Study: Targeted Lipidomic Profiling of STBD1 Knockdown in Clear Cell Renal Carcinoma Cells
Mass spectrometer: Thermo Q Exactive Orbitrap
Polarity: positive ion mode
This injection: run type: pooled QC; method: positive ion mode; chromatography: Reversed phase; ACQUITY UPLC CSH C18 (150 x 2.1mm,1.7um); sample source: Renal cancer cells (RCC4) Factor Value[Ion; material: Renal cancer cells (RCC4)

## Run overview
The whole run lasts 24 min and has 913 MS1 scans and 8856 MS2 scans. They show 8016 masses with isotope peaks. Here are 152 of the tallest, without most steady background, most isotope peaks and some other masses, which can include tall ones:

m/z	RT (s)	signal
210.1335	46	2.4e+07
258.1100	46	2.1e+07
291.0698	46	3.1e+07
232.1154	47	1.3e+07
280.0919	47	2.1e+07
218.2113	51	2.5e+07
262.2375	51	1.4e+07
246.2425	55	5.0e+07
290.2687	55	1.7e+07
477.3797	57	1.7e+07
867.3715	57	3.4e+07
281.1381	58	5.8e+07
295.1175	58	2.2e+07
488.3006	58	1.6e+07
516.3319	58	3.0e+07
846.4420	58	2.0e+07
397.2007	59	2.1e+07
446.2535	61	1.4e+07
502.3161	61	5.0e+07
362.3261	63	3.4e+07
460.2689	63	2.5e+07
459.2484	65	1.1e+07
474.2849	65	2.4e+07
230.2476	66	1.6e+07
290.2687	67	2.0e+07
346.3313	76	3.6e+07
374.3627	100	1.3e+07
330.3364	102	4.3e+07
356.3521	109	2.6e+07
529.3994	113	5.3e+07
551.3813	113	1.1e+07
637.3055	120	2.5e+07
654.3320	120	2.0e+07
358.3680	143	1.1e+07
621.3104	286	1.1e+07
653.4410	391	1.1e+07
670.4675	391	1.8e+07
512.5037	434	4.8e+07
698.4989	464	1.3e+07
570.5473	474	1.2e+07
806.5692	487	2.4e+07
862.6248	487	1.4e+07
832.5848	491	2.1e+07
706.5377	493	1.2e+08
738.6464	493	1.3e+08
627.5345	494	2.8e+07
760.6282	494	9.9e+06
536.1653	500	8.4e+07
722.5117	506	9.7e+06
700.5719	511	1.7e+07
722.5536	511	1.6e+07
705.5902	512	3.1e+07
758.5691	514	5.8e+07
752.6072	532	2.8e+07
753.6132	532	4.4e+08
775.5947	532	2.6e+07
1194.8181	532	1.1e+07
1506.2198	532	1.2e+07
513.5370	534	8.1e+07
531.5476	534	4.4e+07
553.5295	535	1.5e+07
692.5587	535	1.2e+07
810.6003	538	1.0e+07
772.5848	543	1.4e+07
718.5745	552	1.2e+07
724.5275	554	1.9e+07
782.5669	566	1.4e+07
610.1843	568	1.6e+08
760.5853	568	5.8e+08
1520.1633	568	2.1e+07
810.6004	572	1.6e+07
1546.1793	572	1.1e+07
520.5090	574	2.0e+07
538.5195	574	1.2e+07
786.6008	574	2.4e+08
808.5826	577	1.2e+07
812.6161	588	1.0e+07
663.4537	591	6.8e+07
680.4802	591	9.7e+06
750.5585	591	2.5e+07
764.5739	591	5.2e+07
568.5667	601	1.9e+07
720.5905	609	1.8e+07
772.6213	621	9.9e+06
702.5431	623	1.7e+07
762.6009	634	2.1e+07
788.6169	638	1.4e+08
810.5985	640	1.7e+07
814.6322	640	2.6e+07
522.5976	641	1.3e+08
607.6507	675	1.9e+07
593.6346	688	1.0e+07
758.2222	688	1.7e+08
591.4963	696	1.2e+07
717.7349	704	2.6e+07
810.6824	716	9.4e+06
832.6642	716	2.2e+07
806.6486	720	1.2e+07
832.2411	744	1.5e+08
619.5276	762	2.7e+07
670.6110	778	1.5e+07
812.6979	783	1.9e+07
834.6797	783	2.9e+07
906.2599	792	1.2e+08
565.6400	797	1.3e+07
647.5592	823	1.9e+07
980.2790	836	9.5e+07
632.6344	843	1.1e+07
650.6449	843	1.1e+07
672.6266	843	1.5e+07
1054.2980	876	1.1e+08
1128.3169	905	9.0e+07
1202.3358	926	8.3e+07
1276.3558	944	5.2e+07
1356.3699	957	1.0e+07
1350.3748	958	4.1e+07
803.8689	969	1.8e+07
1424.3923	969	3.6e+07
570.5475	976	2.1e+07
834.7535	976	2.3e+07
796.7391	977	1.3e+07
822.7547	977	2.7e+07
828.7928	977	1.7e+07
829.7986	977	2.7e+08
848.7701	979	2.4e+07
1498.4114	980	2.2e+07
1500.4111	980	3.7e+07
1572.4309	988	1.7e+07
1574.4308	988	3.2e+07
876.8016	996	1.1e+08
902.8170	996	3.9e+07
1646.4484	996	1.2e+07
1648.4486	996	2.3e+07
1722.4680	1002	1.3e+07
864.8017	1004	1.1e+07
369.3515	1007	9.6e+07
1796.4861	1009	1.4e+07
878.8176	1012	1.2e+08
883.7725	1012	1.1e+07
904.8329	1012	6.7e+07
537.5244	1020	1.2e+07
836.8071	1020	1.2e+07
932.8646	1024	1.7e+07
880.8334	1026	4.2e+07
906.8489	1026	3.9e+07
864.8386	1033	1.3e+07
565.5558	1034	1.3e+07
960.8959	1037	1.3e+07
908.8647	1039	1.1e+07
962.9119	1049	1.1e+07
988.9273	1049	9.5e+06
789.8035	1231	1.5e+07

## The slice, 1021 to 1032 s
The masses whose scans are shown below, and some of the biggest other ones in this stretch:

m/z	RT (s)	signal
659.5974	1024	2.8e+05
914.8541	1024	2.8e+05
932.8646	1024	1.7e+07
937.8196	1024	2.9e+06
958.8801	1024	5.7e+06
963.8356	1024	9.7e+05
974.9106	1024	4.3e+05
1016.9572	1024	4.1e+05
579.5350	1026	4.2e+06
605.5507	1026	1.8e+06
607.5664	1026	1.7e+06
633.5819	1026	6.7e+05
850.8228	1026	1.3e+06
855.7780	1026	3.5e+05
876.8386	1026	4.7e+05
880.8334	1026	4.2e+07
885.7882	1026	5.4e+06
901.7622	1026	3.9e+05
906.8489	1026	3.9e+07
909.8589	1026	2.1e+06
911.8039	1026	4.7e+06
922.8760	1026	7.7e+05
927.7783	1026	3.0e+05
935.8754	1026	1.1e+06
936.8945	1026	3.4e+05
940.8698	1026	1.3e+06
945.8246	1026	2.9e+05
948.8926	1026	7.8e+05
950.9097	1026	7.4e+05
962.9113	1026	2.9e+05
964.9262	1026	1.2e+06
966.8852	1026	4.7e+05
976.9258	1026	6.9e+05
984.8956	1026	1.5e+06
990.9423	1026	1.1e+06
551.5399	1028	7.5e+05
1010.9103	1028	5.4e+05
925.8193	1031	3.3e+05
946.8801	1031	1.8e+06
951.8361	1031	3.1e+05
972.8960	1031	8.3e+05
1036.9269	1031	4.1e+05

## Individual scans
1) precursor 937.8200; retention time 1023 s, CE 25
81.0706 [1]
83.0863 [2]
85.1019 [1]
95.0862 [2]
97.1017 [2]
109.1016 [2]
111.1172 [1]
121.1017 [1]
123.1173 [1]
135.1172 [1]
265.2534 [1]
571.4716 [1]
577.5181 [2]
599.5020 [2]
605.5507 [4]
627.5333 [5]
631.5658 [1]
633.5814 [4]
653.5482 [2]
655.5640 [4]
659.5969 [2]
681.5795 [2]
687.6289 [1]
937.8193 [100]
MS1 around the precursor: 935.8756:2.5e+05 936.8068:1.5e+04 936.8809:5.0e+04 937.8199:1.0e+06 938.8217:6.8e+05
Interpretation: C59H110NaO6+; most likely C59H110O6 as [M+Na]+. No structure assigned. Class: Glycerolipids.
Peak formulas, by exact mass: m/z 937.8193 C59H110NaO6+ precursor | m/z 687.6289 C43H84NaO4+ | m/z 659.5969 C41H80NaO4+ | m/z 633.5814 C39H78NaO4+ | m/z 631.5658 C39H76NaO4+ | m/z 627.5333 C39H72NaO4+ | m/z 605.5507 C37H74NaO4+ | m/z 599.5020 C37H68NaO4+ | m/z 577.5181 C35H70NaO4+ | m/z 571.4716 C35H64NaO4+ | m/z 265.2534 C18H33O+ | m/z 135.1172 C10H15+ | m/z 123.1173 C9H15+ | m/z 121.1017 C9H13+ | m/z 111.1172 C8H15+ | m/z 109.1016 C8H13+ | m/z 97.1017 C7H13+ | m/z 95.0862 C7H11+ | m/z 85.1019 C6H13+ | m/z 83.0863 C6H11+ | m/z 81.0706 C6H9+

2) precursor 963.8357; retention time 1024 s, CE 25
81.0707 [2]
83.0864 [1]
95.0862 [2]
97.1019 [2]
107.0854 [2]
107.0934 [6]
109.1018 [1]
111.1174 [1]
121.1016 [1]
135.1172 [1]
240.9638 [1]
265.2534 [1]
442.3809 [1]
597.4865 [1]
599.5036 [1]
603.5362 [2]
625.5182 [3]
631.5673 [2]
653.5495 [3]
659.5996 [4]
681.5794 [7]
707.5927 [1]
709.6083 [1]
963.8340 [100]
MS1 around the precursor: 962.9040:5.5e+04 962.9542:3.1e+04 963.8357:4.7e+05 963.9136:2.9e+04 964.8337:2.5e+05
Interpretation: The ion is C61H112NaO6+. Class: Glycerolipids.
Peak formulas, by exact mass: m/z 963.8340 C61H112NaO6+ precursor | m/z 653.5495 C41H74NaO4+ | m/z 625.5182 C39H70NaO4+ | m/z 599.5036 C37H68NaO4+ | m/z 597.4865 C37H66NaO4+ | m/z 265.2534 C18H33O+ | m/z 135.1172 C10H15+ | m/z 121.1016 C9H13+ | m/z 111.1174 C8H15+ | m/z 109.1018 C8H13+ | m/z 107.0854 C8H11+ | m/z 97.1019 C7H13+ | m/z 95.0862 C7H11+ | m/z 83.0864 C6H11+ | m/z 81.0707 C6H9+

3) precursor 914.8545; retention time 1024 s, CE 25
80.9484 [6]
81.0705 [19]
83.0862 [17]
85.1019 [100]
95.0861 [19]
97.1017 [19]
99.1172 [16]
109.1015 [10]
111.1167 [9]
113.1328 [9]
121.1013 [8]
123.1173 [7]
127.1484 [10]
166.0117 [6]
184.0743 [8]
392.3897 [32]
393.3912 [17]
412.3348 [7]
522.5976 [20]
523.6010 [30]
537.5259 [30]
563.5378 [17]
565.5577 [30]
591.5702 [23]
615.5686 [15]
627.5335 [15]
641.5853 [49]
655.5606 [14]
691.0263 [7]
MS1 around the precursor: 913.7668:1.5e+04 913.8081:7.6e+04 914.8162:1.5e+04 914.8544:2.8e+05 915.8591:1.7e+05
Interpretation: Ion formula probably C59H112NO5+.
Peak formulas, by exact mass: m/z 565.5577 C37H73O3+ | m/z 537.5259 C35H69O3+ | m/z 392.3897 C26H50NO+ | m/z 127.1484 C9H19+ | m/z 123.1173 C9H15+ | m/z 121.1013 C9H13+ | m/z 113.1328 C8H17+ | m/z 111.1167 C8H15+ | m/z 109.1015 C8H13+ | m/z 99.1172 C7H15+ | m/z 97.1017 C7H13+ | m/z 95.0861 C7H11+ | m/z 85.1019 C6H13+ | m/z 83.0862 C6H11+ | m/z 81.0705 C6H9+

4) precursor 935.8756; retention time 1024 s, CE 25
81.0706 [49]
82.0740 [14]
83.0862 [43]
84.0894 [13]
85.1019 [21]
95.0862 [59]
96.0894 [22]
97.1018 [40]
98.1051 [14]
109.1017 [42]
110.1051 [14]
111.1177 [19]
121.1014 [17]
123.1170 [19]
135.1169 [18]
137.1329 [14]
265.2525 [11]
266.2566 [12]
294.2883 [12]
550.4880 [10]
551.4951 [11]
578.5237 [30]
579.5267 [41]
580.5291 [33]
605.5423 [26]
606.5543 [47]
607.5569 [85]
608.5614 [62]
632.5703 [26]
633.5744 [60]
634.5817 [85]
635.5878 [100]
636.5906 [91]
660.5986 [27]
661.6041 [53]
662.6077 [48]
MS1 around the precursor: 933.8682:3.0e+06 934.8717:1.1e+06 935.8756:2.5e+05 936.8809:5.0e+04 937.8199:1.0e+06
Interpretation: Ion formula probably C58H115N2O6+. This ion alone may not settle the call.
Peak formulas, by exact mass: m/z 661.6041 C42H79NO4+• | m/z 634.5817 C40H76NO4+ | m/z 605.5423 C38H71NO4+• | m/z 137.1329 C10H17+ | m/z 135.1169 C10H15+ | m/z 123.1170 C9H15+ | m/z 121.1014 C9H13+ | m/z 111.1177 C8H15+ | m/z 109.1017 C8H13+ | m/z 97.1018 C7H13+ | m/z 95.0862 C7H11+ | m/z 85.1019 C6H13+ | m/z 83.0862 C6H11+ | m/z 81.0706 C6H9+

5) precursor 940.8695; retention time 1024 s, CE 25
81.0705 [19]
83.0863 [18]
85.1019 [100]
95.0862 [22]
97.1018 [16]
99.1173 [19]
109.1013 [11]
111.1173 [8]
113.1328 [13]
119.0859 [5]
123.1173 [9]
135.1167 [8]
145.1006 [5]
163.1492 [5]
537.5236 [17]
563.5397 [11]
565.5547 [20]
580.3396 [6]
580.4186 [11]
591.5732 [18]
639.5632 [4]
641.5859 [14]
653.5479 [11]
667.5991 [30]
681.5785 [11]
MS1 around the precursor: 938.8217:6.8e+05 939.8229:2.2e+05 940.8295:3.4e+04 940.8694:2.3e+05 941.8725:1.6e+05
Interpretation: C61H114NO5+; most likely C61H110O5 as [M+NH4]+. No structure assigned.
Peak formulas, by exact mass: m/z 591.5732 C39H75O3+ | m/z 163.1492 C12H19+ | m/z 135.1167 C10H15+ | m/z 123.1173 C9H15+ | m/z 119.0859 C9H11+ | m/z 113.1328 C8H17+ | m/z 111.1173 C8H15+ | m/z 109.1013 C8H13+ | m/z 99.1173 C7H15+ | m/z 97.1018 C7H13+ | m/z 95.0862 C7H11+ | m/z 85.1019 C6H13+ | m/z 83.0863 C6H11+ | m/z 81.0705 C6H9+

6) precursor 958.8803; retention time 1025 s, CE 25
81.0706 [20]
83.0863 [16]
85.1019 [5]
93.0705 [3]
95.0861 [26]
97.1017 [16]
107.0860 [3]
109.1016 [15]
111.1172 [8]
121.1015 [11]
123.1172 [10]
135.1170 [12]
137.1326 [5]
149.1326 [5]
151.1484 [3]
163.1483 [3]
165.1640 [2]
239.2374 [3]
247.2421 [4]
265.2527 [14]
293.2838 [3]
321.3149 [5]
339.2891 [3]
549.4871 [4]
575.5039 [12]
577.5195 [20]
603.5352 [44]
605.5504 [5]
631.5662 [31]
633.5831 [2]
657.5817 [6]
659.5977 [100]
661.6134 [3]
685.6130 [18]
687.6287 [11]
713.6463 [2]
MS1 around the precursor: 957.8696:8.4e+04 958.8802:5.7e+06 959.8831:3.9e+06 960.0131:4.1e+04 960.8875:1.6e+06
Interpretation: Level 3: TG 58:3 | C61H112O6 | [M+NH4]+.
Peak formulas, by exact mass: m/z 149.1326 C11H17+ | m/z 137.1326 C10H17+ | m/z 135.1170 C10H15+ | m/z 123.1172 C9H15+ | m/z 121.1015 C9H13+ | m/z 111.1172 C8H15+ | m/z 109.1016 C8H13+ | m/z 97.1017 C7H13+ | m/z 95.0861 C7H11+ | m/z 85.1019 C6H13+ | m/z 83.0863 C6H11+ | m/z 81.0706 C6H9+

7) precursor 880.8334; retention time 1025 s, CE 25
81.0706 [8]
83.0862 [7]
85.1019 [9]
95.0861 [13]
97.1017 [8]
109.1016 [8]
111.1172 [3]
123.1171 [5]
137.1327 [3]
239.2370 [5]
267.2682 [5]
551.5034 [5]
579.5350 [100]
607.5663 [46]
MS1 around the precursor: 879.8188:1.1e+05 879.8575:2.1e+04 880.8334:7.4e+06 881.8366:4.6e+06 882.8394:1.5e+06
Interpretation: Level 3: TG 52:0 | C55H106O6 | [M+NH4]+.
Peak formulas, by exact mass: m/z 123.1171 C9H15+ | m/z 109.1016 C8H13+ | m/z 97.1017 C7H13+ | m/z 95.0861 C7H11+ | m/z 85.1019 C6H13+ | m/z 83.0862 C6H11+ | m/z 81.0706 C6H9+

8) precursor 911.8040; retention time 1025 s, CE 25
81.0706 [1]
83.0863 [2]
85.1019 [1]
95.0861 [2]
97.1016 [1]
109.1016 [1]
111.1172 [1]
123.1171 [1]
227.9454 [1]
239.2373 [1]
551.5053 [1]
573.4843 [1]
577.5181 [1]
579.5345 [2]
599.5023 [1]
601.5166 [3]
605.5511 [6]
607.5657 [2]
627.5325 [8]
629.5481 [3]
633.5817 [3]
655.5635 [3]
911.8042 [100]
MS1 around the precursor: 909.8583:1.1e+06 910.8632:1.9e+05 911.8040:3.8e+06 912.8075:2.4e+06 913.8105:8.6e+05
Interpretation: Ion formula probably C57H108NaO6+.
Peak formulas, by exact mass: m/z 911.8042 C57H108NaO6+ precursor | m/z 633.5817 C39H78NaO4+ | m/z 607.5657 C37H76NaO4+ | m/z 599.5023 C37H68NaO4+ | m/z 579.5345 C35H72NaO4+ | m/z 577.5181 C35H70NaO4+ | m/z 239.2373 C16H31O+ | m/z 123.1171 C9H15+ | m/z 111.1172 C8H15+ | m/z 109.1016 C8H13+ | m/z 97.1016 C7H13+ | m/z 95.0861 C7H11+ | m/z 85.1019 C6H13+ | m/z 83.0863 C6H11+ | m/z 81.0706 C6H9+

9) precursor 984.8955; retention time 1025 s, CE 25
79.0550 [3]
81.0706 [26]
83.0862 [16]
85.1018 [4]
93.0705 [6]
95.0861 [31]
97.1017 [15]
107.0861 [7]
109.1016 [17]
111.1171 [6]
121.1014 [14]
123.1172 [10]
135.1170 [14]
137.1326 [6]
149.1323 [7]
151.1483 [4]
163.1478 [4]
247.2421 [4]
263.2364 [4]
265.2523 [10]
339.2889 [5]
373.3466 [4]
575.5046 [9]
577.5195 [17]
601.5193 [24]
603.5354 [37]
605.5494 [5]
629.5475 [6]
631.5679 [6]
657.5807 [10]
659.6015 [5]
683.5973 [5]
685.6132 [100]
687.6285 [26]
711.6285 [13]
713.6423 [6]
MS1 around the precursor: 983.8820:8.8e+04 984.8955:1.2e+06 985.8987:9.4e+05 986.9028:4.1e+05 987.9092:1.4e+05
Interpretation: Lipid: TG 60:4 (C63H114O6, [M+NH4]+).
Peak formulas, by exact mass: m/z 659.6015 C43H79O4+ | m/z 631.5679 C41H75O4+ | m/z 603.5354 C39H71O4+ | m/z 575.5046 C37H67O4+ | m/z 149.1323 C11H17+ | m/z 137.1326 C10H17+ | m/z 135.1170 C10H15+ | m/z 123.1172 C9H15+ | m/z 121.1014 C9H13+ | m/z 111.1171 C8H15+ | m/z 109.1016 C8H13+ | m/z 107.0861 C8H11+ | m/z 97.1017 C7H13+ | m/z 95.0861 C7H11+ | m/z 93.0705 C7H9+ | m/z 83.0862 C6H11+ | m/z 81.0706 C6H9+

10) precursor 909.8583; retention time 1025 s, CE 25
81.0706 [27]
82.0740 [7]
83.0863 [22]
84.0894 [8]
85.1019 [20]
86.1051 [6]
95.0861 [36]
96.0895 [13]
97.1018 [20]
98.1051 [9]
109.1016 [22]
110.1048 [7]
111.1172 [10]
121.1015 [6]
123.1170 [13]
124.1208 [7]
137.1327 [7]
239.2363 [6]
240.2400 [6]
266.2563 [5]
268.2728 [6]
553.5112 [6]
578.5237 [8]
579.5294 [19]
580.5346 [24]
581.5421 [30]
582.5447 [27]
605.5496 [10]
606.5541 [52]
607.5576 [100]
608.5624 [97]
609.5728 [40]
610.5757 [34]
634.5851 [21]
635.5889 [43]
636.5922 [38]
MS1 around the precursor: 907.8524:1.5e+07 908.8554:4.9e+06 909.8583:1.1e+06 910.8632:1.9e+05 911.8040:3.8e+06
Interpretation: The ion is C56H113N2O6+. This ion alone may not settle the call.
Peak formulas, by exact mass: m/z 608.5624 C38H74NO4+ | m/z 605.5496 C34H73N2O6+ | m/z 137.1327 C10H17+ | m/z 123.1170 C9H15+ | m/z 121.1015 C9H13+ | m/z 111.1172 C8H15+ | m/z 109.1016 C8H13+ | m/z 97.1018 C7H13+ | m/z 95.0861 C7H11+ | m/z 85.1019 C6H13+ | m/z 83.0863 C6H11+ | m/z 81.0706 C6H9+

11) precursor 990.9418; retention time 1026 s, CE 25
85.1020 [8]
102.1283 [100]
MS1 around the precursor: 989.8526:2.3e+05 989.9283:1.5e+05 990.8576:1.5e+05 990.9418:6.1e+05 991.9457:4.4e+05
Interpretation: Ion formula probably C63H124NO6+.
Peak formulas, by exact mass: m/z 85.1020 C6H13+

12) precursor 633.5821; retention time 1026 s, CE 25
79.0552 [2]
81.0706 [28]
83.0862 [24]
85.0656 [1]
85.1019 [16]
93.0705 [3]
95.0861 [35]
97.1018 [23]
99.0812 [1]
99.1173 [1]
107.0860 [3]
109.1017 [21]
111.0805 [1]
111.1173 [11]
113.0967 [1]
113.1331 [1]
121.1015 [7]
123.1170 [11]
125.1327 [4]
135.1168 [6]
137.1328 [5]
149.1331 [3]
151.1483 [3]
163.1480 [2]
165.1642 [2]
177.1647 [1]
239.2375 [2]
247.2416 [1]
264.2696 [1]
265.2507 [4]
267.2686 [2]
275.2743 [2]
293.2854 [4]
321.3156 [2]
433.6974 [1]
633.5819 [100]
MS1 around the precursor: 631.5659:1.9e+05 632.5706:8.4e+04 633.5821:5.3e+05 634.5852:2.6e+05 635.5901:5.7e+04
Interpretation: Elutes with scan 8, whose fragments include this mass, so it may be a piece broken off in the ion source. From this scan alone: The ion is C41H77O4+. Class: Glycerolipids.
Peak formulas, by exact mass: m/z 633.5819 C41H77O4+ precursor | m/z 321.3156 C22H41O+ | m/z 293.2854 C20H37O+ | m/z 275.2743 C20H35+ | m/z 267.2686 C18H35O+ | m/z 239.2375 C16H31O+ | m/z 165.1642 C12H21+ | m/z 163.1480 C12H19+ | m/z 151.1483 C11H19+ | m/z 149.1331 C11H17+ | m/z 137.1328 C10H17+ | m/z 135.1168 C10H15+ | m/z 125.1327 C9H17+ | m/z 123.1170 C9H15+ | m/z 121.1015 C9H13+ | m/z 113.0967 C7H13O+ | m/z 111.1173 C8H15+ | m/z 109.1017 C8H13+ | m/z 107.0860 C8H11+ | m/z 99.1173 C7H15+ | m/z 99.0812 C6H11O+ | m/z 97.1018 C7H13+ | m/z 95.0861 C7H11+ | m/z 93.0705 C7H9+ | m/z 85.1019 C6H13+ | m/z 85.0656 C5H9O+ | m/z 83.0862 C6H11+ | m/z 81.0706 C6H9+ | m/z 79.0552 C6H7+

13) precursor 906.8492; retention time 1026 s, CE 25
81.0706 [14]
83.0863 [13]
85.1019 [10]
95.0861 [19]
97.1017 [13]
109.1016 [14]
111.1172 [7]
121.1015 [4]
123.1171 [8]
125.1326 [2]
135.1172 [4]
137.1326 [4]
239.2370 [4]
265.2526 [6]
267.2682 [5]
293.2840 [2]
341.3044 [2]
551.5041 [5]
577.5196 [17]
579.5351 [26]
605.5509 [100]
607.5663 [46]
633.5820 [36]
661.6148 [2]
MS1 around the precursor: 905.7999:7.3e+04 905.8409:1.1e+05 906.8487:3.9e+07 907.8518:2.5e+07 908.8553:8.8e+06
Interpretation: Appears at about the same time as scan 8, and the two masses fit one molecule, C57H108O6, as [M+Na]+ there and [M+NH4]+ here. [M+NH4]+ of TG 54:1, C57H108O6 (rule-based lipid annotation).
Peak formulas, by exact mass: m/z 551.5041 C35H67O4+ | m/z 137.1326 C10H17+ | m/z 123.1171 C9H15+ | m/z 111.1172 C8H15+ | m/z 109.1016 C8H13+ | m/z 97.1017 C7H13+ | m/z 95.0861 C7H11+ | m/z 85.1019 C6H13+ | m/z 83.0863 C6H11+ | m/z 81.0706 C6H9+

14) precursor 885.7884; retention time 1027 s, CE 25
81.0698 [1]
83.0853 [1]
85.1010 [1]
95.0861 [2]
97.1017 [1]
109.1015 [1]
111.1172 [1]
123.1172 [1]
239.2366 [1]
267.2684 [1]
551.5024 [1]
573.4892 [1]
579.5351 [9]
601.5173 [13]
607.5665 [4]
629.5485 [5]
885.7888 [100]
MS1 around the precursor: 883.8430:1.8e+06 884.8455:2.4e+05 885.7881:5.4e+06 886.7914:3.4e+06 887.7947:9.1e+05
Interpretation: Comes out with scan 7, and together they fit one molecule, C55H106O6, as [M+NH4]+ there and [M+Na]+ here. So this ion is probably C55H106NaO6+.

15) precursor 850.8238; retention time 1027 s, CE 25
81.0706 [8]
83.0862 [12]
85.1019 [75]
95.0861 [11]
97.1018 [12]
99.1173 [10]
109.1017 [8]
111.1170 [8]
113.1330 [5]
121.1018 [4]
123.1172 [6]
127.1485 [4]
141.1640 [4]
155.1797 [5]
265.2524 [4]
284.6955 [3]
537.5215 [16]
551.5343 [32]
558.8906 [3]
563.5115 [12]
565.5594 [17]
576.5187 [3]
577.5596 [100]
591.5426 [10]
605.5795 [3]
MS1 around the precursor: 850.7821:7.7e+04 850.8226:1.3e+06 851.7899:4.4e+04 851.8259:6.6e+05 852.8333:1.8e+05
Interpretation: C54H108NO5+; most likely C54H104O5 as [M+NH4]+. No structure assigned.
Peak formulas, by exact mass: m/z 577.5596 C38H73O3+ | m/z 565.5594 C37H73O3+ | m/z 155.1797 C11H23+ | m/z 127.1485 C9H19+ | m/z 123.1172 C9H15+ | m/z 113.1330 C8H17+ | m/z 111.1170 C8H15+ | m/z 109.1017 C8H13+ | m/z 99.1173 C7H15+ | m/z 97.1018 C7H13+ | m/z 95.0861 C7H11+ | m/z 85.1019 C6H13+ | m/z 83.0862 C6H11+ | m/z 81.0706 C6H9+

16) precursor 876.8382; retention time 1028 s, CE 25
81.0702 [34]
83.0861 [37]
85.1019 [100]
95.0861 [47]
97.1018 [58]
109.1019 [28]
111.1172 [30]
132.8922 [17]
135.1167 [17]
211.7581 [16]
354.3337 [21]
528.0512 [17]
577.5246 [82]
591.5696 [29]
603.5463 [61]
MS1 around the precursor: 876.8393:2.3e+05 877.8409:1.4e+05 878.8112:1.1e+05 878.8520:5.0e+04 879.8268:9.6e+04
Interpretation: C56H110NO5+; most likely C56H106O5 as [M+NH4]+. No structure assigned.
Peak formulas, by exact mass: m/z 135.1167 C10H15+ | m/z 111.1172 C8H15+ | m/z 109.1019 C8H13+ | m/z 97.1018 C7H13+ | m/z 95.0861 C7H11+ | m/z 85.1019 C6H13+ | m/z 83.0861 C6H11+ | m/z 81.0702 C6H9+

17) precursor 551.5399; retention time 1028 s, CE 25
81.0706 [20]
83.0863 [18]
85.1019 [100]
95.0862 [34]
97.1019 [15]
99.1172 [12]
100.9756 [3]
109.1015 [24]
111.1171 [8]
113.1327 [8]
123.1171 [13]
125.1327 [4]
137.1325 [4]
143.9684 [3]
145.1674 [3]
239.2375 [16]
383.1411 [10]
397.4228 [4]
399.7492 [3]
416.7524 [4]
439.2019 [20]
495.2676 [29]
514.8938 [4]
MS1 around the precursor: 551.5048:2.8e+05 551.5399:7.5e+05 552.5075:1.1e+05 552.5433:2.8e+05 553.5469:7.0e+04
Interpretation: The ion is C36H71O3+.
Peak formulas, by exact mass: m/z 239.2375 C16H31O+ | m/z 137.1325 C10H17+ | m/z 123.1171 C9H15+ | m/z 113.1327 C8H17+ | m/z 111.1171 C8H15+ | m/z 109.1015 C8H13+ | m/z 99.1172 C7H15+ | m/z 97.1019 C7H13+ | m/z 95.0862 C7H11+ | m/z 85.1019 C6H13+ | m/z 83.0863 C6H11+ | m/z 81.0706 C6H9+

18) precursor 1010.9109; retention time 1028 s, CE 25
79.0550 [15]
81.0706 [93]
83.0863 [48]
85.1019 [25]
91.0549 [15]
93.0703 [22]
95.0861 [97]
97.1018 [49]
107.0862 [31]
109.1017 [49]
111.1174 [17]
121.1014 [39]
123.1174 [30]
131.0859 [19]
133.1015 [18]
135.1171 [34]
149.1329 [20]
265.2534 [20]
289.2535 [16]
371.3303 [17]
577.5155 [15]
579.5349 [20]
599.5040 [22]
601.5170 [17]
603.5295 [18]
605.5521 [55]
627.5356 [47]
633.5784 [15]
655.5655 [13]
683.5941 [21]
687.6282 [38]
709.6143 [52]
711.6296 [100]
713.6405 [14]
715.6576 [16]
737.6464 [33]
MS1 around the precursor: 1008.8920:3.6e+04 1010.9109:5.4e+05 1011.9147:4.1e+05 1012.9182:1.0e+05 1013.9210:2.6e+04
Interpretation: Level 3: TG 62:5 | C65H116O6 | [M+NH4]+.
Peak formulas, by exact mass: m/z 737.6464 C49H85O4+ | m/z 711.6296 C47H83O4+ | m/z 709.6143 C47H81O4+ | m/z 627.5356 C41H71O4+ | m/z 605.5521 C39H73O4+ | m/z 289.2535 C20H33O+ | m/z 265.2534 C18H33O+ | m/z 149.1329 C11H17+ | m/z 135.1171 C10H15+ | m/z 133.1015 C10H13+ | m/z 131.0859 C10H11+ | m/z 123.1174 C9H15+ | m/z 121.1014 C9H13+ | m/z 111.1174 C8H15+ | m/z 109.1017 C8H13+ | m/z 107.0862 C8H11+ | m/z 97.1018 C7H13+ | m/z 95.0861 C7H11+ | m/z 93.0703 C7H9+ | m/z 91.0549 C7H7+ | m/z 85.1019 C6H13+ | m/z 83.0863 C6H11+ | m/z 81.0706 C6H9+ | m/z 79.0550 C6H7+

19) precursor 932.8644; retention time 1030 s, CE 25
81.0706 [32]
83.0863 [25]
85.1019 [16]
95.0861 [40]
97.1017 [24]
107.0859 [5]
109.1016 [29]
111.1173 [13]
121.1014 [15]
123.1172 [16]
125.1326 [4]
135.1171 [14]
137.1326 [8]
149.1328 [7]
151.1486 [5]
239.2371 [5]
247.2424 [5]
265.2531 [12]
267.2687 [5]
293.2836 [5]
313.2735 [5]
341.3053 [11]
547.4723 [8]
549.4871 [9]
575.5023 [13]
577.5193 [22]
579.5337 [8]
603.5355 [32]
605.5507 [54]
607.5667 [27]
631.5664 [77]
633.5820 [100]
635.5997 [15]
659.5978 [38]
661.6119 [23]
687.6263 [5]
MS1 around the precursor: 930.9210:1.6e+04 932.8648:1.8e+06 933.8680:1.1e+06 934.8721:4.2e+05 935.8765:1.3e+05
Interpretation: Appears at about the same time as scan 1, and together they fit one molecule, C59H110O6, as [M+Na]+ there and [M+NH4]+ here. Lipid: TG 56:2 (C59H110O6, [M+NH4]+).
Peak formulas, by exact mass: m/z 635.5997 C41H79O4+ | m/z 603.5355 C39H71O4+ | m/z 267.2687 C18H35O+ | m/z 265.2531 C18H33O+ | m/z 247.2424 C18H31+ | m/z 239.2371 C16H31O+ | m/z 151.1486 C11H19+ | m/z 149.1328 C11H17+ | m/z 137.1326 C10H17+ | m/z 135.1171 C10H15+ | m/z 125.1326 C9H17+ | m/z 123.1172 C9H15+ | m/z 121.1014 C9H13+ | m/z 111.1173 C8H15+ | m/z 109.1016 C8H13+ | m/z 107.0859 C8H11+ | m/z 97.1017 C7H13+ | m/z 95.0861 C7H11+ | m/z 85.1019 C6H13+ | m/z 83.0863 C6H11+ | m/z 81.0706 C6H9+

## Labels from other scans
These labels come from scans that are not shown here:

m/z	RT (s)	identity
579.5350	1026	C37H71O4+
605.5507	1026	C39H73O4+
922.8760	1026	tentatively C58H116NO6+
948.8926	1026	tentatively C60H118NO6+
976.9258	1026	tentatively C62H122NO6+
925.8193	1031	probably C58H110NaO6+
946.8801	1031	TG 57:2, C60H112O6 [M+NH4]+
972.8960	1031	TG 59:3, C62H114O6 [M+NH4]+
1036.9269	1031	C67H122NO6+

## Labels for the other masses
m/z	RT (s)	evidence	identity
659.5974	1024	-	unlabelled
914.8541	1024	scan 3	tentatively C59H112NO5+
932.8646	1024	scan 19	TG 56:2, C59H110O6 [M+NH4]+
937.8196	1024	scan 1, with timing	probably [M+Na]+ of the molecule that gives 932.8646 (TG 56:2)
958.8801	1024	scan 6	TG 58:3, C61H112O6 [M+NH4]+
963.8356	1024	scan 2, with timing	probably [M+Na]+ of the molecule that gives 958.8801 (TG 58:3)
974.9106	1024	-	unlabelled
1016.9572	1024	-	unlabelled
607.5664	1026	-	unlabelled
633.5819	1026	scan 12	C41H77O4+
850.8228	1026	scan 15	probably C54H104O5 [M+NH4]+
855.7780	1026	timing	probably [M+Na]+ of the molecule that gives 850.8228 (C54H104O5)
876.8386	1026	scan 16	probably C56H106O5 [M+NH4]+
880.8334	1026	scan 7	TG 52:0, C55H106O6 [M+NH4]+
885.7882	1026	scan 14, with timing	probably [M+Na]+ of the molecule that gives 880.8334 (TG 52:0)
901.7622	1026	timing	probably [M+K]+ of the molecule that gives 880.8334 (TG 52:0)
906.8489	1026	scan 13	TG 54:1, C57H108O6 [M+NH4]+
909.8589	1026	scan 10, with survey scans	probably an isotope peak of 906.8489, and not the ion that its scan alone suggests
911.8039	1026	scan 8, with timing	probably [M+Na]+ of the molecule that gives 906.8489 (TG 54:1)
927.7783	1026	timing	probably [M+K]+ of the molecule that gives 906.8489 (TG 54:1)
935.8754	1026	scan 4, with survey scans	probably an isotope peak of 932.8646, and not the ion that its scan alone suggests
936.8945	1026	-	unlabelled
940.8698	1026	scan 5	probably C61H110O5 [M+NH4]+
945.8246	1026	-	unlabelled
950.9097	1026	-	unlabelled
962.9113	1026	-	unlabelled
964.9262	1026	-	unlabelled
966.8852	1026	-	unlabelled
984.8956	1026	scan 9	TG 60:4, C63H114O6 [M+NH4]+
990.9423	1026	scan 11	tentatively C63H124NO6+
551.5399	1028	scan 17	C36H71O3+
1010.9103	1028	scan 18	TG 62:5, C65H116O6 [M+NH4]+
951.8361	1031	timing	probably [M+Na]+ of the molecule that gives 946.8801 (TG 57:2)

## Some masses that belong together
- At 1024 s, 2 masses probably come from one molecule, TG 56:2 (C59H110O6): 932.8646 [M+NH4]+ and 937.8196 [M+Na]+.
- At 1024 s, 2 masses probably come from one molecule, TG 58:3 (C61H112O6): 958.8801 [M+NH4]+ and 963.8356 [M+Na]+.
- At 1026 s, 3 masses probably come from one molecule, TG 52:0 (C55H106O6): 880.8334 [M+NH4]+, 885.7882 [M+Na]+ and 901.7622 [M+K]+.
- At 1026 s, 3 masses probably come from one molecule, TG 54:1 (C57H108O6): 906.8489 [M+NH4]+, 911.8039 [M+Na]+ and 927.7783 [M+K]+.
- At 1026 s, 2 masses probably come from one molecule, C54H104O5: 850.8228 [M+NH4]+ and 855.7780 [M+Na]+.
- At 1031 s, 2 masses probably come from one molecule, TG 57:2 (C60H112O6): 946.8801 [M+NH4]+ and 951.8361 [M+Na]+.